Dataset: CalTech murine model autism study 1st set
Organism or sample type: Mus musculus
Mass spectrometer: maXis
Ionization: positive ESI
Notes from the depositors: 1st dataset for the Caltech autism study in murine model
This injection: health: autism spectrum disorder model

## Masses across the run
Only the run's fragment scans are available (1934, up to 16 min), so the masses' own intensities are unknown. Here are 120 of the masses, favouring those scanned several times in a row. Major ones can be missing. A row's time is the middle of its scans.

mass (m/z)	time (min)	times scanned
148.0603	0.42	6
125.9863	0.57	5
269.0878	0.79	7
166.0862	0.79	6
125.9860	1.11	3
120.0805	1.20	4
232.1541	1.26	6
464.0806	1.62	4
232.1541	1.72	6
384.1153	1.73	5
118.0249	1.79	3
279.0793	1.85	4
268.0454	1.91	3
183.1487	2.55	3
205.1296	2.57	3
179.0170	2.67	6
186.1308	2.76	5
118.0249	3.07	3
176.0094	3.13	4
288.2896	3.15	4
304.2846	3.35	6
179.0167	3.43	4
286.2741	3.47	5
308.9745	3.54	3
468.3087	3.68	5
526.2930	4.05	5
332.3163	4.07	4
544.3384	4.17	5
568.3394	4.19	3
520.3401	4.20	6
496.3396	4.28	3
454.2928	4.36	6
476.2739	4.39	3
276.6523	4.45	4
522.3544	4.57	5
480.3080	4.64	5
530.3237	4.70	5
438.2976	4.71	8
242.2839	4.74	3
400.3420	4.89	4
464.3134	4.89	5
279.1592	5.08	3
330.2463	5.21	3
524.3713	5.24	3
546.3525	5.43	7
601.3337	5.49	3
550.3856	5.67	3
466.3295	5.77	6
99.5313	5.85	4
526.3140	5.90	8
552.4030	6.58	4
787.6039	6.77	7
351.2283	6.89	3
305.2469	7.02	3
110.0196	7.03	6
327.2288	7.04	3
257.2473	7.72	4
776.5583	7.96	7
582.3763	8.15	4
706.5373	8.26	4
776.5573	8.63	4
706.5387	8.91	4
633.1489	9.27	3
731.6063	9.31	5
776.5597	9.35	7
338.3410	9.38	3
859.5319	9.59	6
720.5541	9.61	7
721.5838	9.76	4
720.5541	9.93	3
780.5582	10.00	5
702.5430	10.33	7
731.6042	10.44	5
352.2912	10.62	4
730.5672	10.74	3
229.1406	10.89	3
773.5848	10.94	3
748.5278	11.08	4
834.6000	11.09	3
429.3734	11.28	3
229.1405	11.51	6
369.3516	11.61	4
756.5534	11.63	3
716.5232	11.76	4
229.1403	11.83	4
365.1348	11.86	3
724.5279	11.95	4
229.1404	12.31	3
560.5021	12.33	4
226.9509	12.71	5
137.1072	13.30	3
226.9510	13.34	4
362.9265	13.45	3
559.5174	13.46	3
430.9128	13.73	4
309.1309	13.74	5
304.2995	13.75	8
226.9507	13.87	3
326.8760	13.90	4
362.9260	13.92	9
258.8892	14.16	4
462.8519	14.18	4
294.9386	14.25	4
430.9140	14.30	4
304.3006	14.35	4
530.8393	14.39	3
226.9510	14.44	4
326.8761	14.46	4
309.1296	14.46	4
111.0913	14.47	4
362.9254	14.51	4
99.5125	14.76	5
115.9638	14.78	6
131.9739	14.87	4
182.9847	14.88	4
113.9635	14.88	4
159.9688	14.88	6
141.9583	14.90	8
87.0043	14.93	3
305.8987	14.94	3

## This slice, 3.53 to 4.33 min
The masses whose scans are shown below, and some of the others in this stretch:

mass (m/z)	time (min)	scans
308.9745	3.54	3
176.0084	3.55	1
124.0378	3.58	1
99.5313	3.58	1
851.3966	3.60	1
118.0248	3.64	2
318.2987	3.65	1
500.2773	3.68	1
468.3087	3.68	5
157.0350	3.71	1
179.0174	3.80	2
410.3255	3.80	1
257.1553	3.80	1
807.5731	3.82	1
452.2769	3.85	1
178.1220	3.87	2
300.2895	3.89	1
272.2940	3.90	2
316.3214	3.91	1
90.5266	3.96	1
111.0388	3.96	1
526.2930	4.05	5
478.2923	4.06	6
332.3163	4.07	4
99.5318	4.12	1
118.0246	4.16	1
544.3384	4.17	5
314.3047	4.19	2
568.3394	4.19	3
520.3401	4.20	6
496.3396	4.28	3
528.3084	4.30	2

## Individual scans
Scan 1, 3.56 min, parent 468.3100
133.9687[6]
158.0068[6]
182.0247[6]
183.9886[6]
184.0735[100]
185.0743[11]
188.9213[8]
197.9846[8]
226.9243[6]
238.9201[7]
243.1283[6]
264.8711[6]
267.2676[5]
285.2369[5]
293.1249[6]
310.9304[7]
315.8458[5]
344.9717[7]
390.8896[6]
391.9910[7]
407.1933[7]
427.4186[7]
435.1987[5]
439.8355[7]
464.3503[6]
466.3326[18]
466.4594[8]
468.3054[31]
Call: Tentative composition C22H47NO7P+. A better scan would help confirm this. Estimated probability 0.88.
Annotated peaks:
m/z 468.3054 C22H47NO7P+ (precursor)
m/z 267.2676 C18H35O+
m/z 184.0735 C5H15NO4P+

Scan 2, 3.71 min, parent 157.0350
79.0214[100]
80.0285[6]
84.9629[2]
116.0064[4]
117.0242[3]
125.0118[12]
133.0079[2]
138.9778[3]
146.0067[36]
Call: Tentative composition C4H13O2S2+. Estimated probability 0.89.
Annotated peaks:
m/z 79.0214 C2H7OS+ (C2H6OS lost)

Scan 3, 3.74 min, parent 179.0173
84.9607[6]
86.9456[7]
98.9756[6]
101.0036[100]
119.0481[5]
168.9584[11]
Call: Tentative composition C4H12NaO2S2+. A better scan would help confirm this. Estimated probability 0.76.
Annotated peaks:
m/z 101.0036 C2H6NaOS+ (C2H6OS lost)

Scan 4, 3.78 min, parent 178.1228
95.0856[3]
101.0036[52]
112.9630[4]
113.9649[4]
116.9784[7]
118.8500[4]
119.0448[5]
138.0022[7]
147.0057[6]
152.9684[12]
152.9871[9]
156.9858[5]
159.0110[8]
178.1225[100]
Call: Tentative composition C11H16NO+. A better scan would help confirm this.

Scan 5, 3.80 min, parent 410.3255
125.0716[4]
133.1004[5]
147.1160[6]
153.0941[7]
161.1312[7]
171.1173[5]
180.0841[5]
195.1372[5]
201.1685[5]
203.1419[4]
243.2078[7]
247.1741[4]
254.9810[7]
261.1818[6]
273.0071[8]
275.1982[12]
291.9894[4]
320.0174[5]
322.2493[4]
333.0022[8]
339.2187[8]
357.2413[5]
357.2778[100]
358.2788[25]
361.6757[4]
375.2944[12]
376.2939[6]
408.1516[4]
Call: The ion is C24H44NO4+. Estimated probability 1.00.
Annotated peaks:
m/z 357.2778 C24H37O2+ (2 H2O + NH3 lost)
m/z 203.1419 C14H19O+
m/z 195.1372 C12H19O2+
m/z 171.1173 C13H15+
m/z 161.1312 C12H17+
m/z 147.1160 C11H15+
m/z 133.1004 C10H13+
Ranked candidates for C24H40O4 [M+NH4]+:
Hyodeoxycholic acid, CC(CCC(=O)O)C1CCC2C3CC(O)C4CC(O)CCC4(C)C3CCC12C (0.10)
ChenoDeoxyCholic acid, CC(CCC(=O)O)C1CCC2C3C(O)CC4CC(O)CCC4(C)C3CCC12C (0.03)
Deoxycholic acid, CC(CCC(=O)O)C1CCC2C3CCC4CC(O)CCC4(C)C3CC(O)C12C (0.03)
none of these (0.84)

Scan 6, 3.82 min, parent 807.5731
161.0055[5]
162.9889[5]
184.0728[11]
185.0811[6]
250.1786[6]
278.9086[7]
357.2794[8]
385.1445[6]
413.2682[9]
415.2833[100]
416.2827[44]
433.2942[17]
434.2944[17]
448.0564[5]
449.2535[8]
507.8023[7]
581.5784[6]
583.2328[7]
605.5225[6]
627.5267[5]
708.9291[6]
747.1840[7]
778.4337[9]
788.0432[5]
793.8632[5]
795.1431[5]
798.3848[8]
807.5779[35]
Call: The ion is C48H80NaO8+. Estimated probability 0.96.
Annotated peaks:
m/z 807.5779 C48H80NaO8+ (precursor)
m/z 605.5225 C40H70NaO2+
m/z 449.2535 C25H37O7+
m/z 433.2942 C26H41O5+
m/z 415.2833 C26H39O4+
m/z 413.2682 C26H37O4+
m/z 357.2794 C24H37O2+
m/z 185.0811 C9H13O4+
m/z 161.0055 C3H6NaO6+

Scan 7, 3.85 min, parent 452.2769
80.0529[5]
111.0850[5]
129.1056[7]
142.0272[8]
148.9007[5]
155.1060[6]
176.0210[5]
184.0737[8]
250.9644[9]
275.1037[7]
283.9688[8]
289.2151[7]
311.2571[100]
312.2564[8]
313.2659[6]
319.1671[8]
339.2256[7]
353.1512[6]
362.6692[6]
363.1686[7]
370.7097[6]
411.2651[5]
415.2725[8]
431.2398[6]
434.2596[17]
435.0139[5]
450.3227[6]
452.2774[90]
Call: Tentative composition C21H43NO7P+. Estimated probability 0.79.
Annotated peaks:
m/z 452.2774 C21H43NO7P+ (precursor)
m/z 319.1671 C15H28O5P+
m/z 311.2571 C19H35O3+
m/z 289.2151 C19H29O2+
m/z 184.0737 C5H15NO4P+
m/z 155.1060 C9H15O2+

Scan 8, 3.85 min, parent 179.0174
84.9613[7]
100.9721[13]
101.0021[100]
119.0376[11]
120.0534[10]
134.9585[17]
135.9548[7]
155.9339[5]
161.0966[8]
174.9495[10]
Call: Tentative composition C4H12NaO2S2+. A better scan would help confirm this. Estimated probability 0.79.
Annotated peaks:
m/z 101.0021 C2H6NaOS+ (C2H6OS lost)

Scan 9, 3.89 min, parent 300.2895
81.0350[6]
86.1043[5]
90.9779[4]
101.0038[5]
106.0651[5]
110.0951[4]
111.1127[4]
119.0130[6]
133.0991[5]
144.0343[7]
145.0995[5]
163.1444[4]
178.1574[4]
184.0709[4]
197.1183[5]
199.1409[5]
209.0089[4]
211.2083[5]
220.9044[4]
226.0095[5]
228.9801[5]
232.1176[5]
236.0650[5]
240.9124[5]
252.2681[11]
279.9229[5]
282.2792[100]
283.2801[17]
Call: The ion is C18H38NO2+. Estimated probability 1.00.
Annotated peaks:
m/z 282.2792 C18H36NO+ (H2O lost)
m/z 252.2681 C17H34N+ (CH4O2 lost)
Ranked candidates for C18H37NO2 [M+H]+:
3-dehydro-sphinganine, CCCCCCCCCCCCCCCC(=O)C(N)CO (0.10)
none of these (0.90)

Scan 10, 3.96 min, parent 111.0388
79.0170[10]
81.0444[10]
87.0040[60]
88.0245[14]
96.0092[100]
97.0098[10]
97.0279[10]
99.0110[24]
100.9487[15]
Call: No annotation.

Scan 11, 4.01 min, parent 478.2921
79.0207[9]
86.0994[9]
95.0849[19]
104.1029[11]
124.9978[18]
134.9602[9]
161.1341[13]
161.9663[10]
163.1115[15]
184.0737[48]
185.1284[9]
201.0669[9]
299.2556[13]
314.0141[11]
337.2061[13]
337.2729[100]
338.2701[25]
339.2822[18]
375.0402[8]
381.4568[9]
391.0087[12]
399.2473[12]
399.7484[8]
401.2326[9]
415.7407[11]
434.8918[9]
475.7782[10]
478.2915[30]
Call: Tentative composition C23H45NO7P+. Estimated probability 0.85.
Annotated peaks:
m/z 478.2915 C23H45NO7P+ (precursor)
m/z 337.2729 C21H37O3+
m/z 201.0669 C9H14O3P+
m/z 184.0737 C5H15NO4P+
m/z 163.1115 C11H15O+
m/z 95.0849 C7H11+

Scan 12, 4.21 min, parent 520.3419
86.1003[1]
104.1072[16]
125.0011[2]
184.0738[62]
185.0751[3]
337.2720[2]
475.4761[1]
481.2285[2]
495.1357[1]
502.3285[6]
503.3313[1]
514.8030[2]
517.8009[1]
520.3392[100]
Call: lysophosphatidylcholine; LPC 18:2; C26H50NO7P; [M+H]+. The chain is known only by its carbons and double bonds.
Annotated peaks:
m/z 520.3392 C26H51NO7P+ (precursor)
m/z 502.3285 C26H49NO6P+ (H2O lost)
m/z 184.0738 C5H15NO4P+
m/z 104.1072 C5H14NO+

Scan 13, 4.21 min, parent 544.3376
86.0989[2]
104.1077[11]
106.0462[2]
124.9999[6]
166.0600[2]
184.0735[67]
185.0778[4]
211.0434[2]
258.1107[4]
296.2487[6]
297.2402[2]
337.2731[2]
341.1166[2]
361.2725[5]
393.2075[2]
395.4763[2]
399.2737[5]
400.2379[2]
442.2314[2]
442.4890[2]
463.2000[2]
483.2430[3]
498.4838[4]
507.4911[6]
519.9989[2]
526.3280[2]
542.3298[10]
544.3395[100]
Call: lysophosphatidylcholine; LPC 20:4; C28H50NO7P; [M+H]+.
Annotated peaks:
m/z 544.3395 C28H51NO7P+ (precursor)
m/z 361.2725 C23H37O3+
m/z 184.0735 C5H15NO4P+
m/z 124.9999 C2H6O4P+
m/z 104.1077 C5H14NO+

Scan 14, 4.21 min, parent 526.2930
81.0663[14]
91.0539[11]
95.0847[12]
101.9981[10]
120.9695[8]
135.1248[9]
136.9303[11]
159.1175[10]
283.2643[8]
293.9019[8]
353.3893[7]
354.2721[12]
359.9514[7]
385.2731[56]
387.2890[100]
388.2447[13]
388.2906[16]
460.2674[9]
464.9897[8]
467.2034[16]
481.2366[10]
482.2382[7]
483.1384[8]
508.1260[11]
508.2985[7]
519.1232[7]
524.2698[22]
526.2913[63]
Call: Lipid: LPE 22:6 (C27H44NO7P, [M+H]+). The chain is known only by its carbons and double bonds.
Annotated peaks:
m/z 526.2913 C27H45NO7P+ (precursor)
m/z 388.2447 C16H39NO7P+
m/z 387.2890 C25H39O3+
m/z 385.2731 C25H37O3+
m/z 95.0847 C7H11+
m/z 91.0539 C7H7+

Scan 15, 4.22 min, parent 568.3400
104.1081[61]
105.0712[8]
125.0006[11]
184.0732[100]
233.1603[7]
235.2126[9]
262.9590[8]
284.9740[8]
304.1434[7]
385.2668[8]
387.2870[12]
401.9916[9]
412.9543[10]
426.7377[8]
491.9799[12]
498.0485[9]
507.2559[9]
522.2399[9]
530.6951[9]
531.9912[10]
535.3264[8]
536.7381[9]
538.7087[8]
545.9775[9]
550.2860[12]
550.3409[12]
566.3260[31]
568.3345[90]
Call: Fragments are those of a lysophosphatidylcholine. Mass fits LPC 22:6, C30H50NO7P, as [M+H]+. Double-bond position and branching are not determined.
Annotated peaks:
m/z 568.3345 C30H51NO7P+ (precursor)
m/z 387.2870 C25H39O3+
m/z 184.0732 C5H15NO4P+

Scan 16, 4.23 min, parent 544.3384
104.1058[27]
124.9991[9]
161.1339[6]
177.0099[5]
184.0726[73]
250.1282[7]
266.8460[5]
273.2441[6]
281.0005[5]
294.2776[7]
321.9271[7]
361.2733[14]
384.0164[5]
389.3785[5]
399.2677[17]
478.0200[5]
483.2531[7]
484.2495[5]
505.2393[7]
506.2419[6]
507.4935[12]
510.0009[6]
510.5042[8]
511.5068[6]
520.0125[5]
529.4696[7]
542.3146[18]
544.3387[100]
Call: lysophosphatidylcholine; LPC 20:4; C28H50NO7P; [M+H]+. Double-bond position and branching are not determined.
Annotated peaks:
m/z 544.3387 C28H51NO7P+ (precursor)
m/z 389.3785 C27H49O+
m/z 361.2733 C23H37O3+
m/z 294.2776 C19H36NO+
m/z 184.0726 C5H15NO4P+
m/z 124.9991 C2H6O4P+
m/z 104.1058 C5H14NO+

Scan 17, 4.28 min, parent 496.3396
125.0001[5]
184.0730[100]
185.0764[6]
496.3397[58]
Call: The ion is C24H51NO7P+. Estimated probability 0.99.
Annotated peaks:
m/z 496.3397 C24H51NO7P+ (precursor)
m/z 184.0730 C5H15NO4P+
m/z 125.0001 C2H6O4P+

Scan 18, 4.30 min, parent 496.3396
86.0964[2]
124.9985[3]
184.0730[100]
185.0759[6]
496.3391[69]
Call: The ion is C24H51NO7P+. Estimated probability 0.99.
Annotated peaks:
m/z 496.3391 C24H51NO7P+ (precursor)
m/z 184.0730 C5H15NO4P+

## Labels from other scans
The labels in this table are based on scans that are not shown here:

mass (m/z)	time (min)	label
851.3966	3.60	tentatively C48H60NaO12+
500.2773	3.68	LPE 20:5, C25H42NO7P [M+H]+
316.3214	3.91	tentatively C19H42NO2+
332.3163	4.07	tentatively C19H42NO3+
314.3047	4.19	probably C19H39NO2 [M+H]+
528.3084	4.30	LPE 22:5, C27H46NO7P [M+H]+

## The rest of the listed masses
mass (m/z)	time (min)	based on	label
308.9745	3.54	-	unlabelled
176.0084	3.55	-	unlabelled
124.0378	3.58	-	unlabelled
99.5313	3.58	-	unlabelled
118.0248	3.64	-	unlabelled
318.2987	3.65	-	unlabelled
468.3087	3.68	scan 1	tentatively C22H47NO7P+
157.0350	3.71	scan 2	tentatively C4H13O2S2+
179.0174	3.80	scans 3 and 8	tentatively C4H12NaO2S2+
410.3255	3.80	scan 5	C24H44NO4+
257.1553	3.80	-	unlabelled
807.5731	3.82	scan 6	C48H80NaO8+
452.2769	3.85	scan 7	tentatively C21H43NO7P+
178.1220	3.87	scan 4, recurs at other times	tentatively C11H16NO+ (perhaps background, or a peak's tail)
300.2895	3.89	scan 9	C18H38NO2+
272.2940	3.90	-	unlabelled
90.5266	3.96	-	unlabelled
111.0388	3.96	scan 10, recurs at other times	unlabelled (perhaps background, or a peak's tail)
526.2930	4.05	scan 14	LPE 22:6, C27H44NO7P [M+H]+
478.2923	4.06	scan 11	tentatively C23H45NO7P+
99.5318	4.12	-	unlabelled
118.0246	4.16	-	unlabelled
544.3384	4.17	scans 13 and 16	LPC 20:4, C28H50NO7P [M+H]+
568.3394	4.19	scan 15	LPC 22:6, C30H50NO7P [M+H]+
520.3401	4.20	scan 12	LPC 18:2, C26H50NO7P [M+H]+
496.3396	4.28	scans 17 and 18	C24H51NO7P+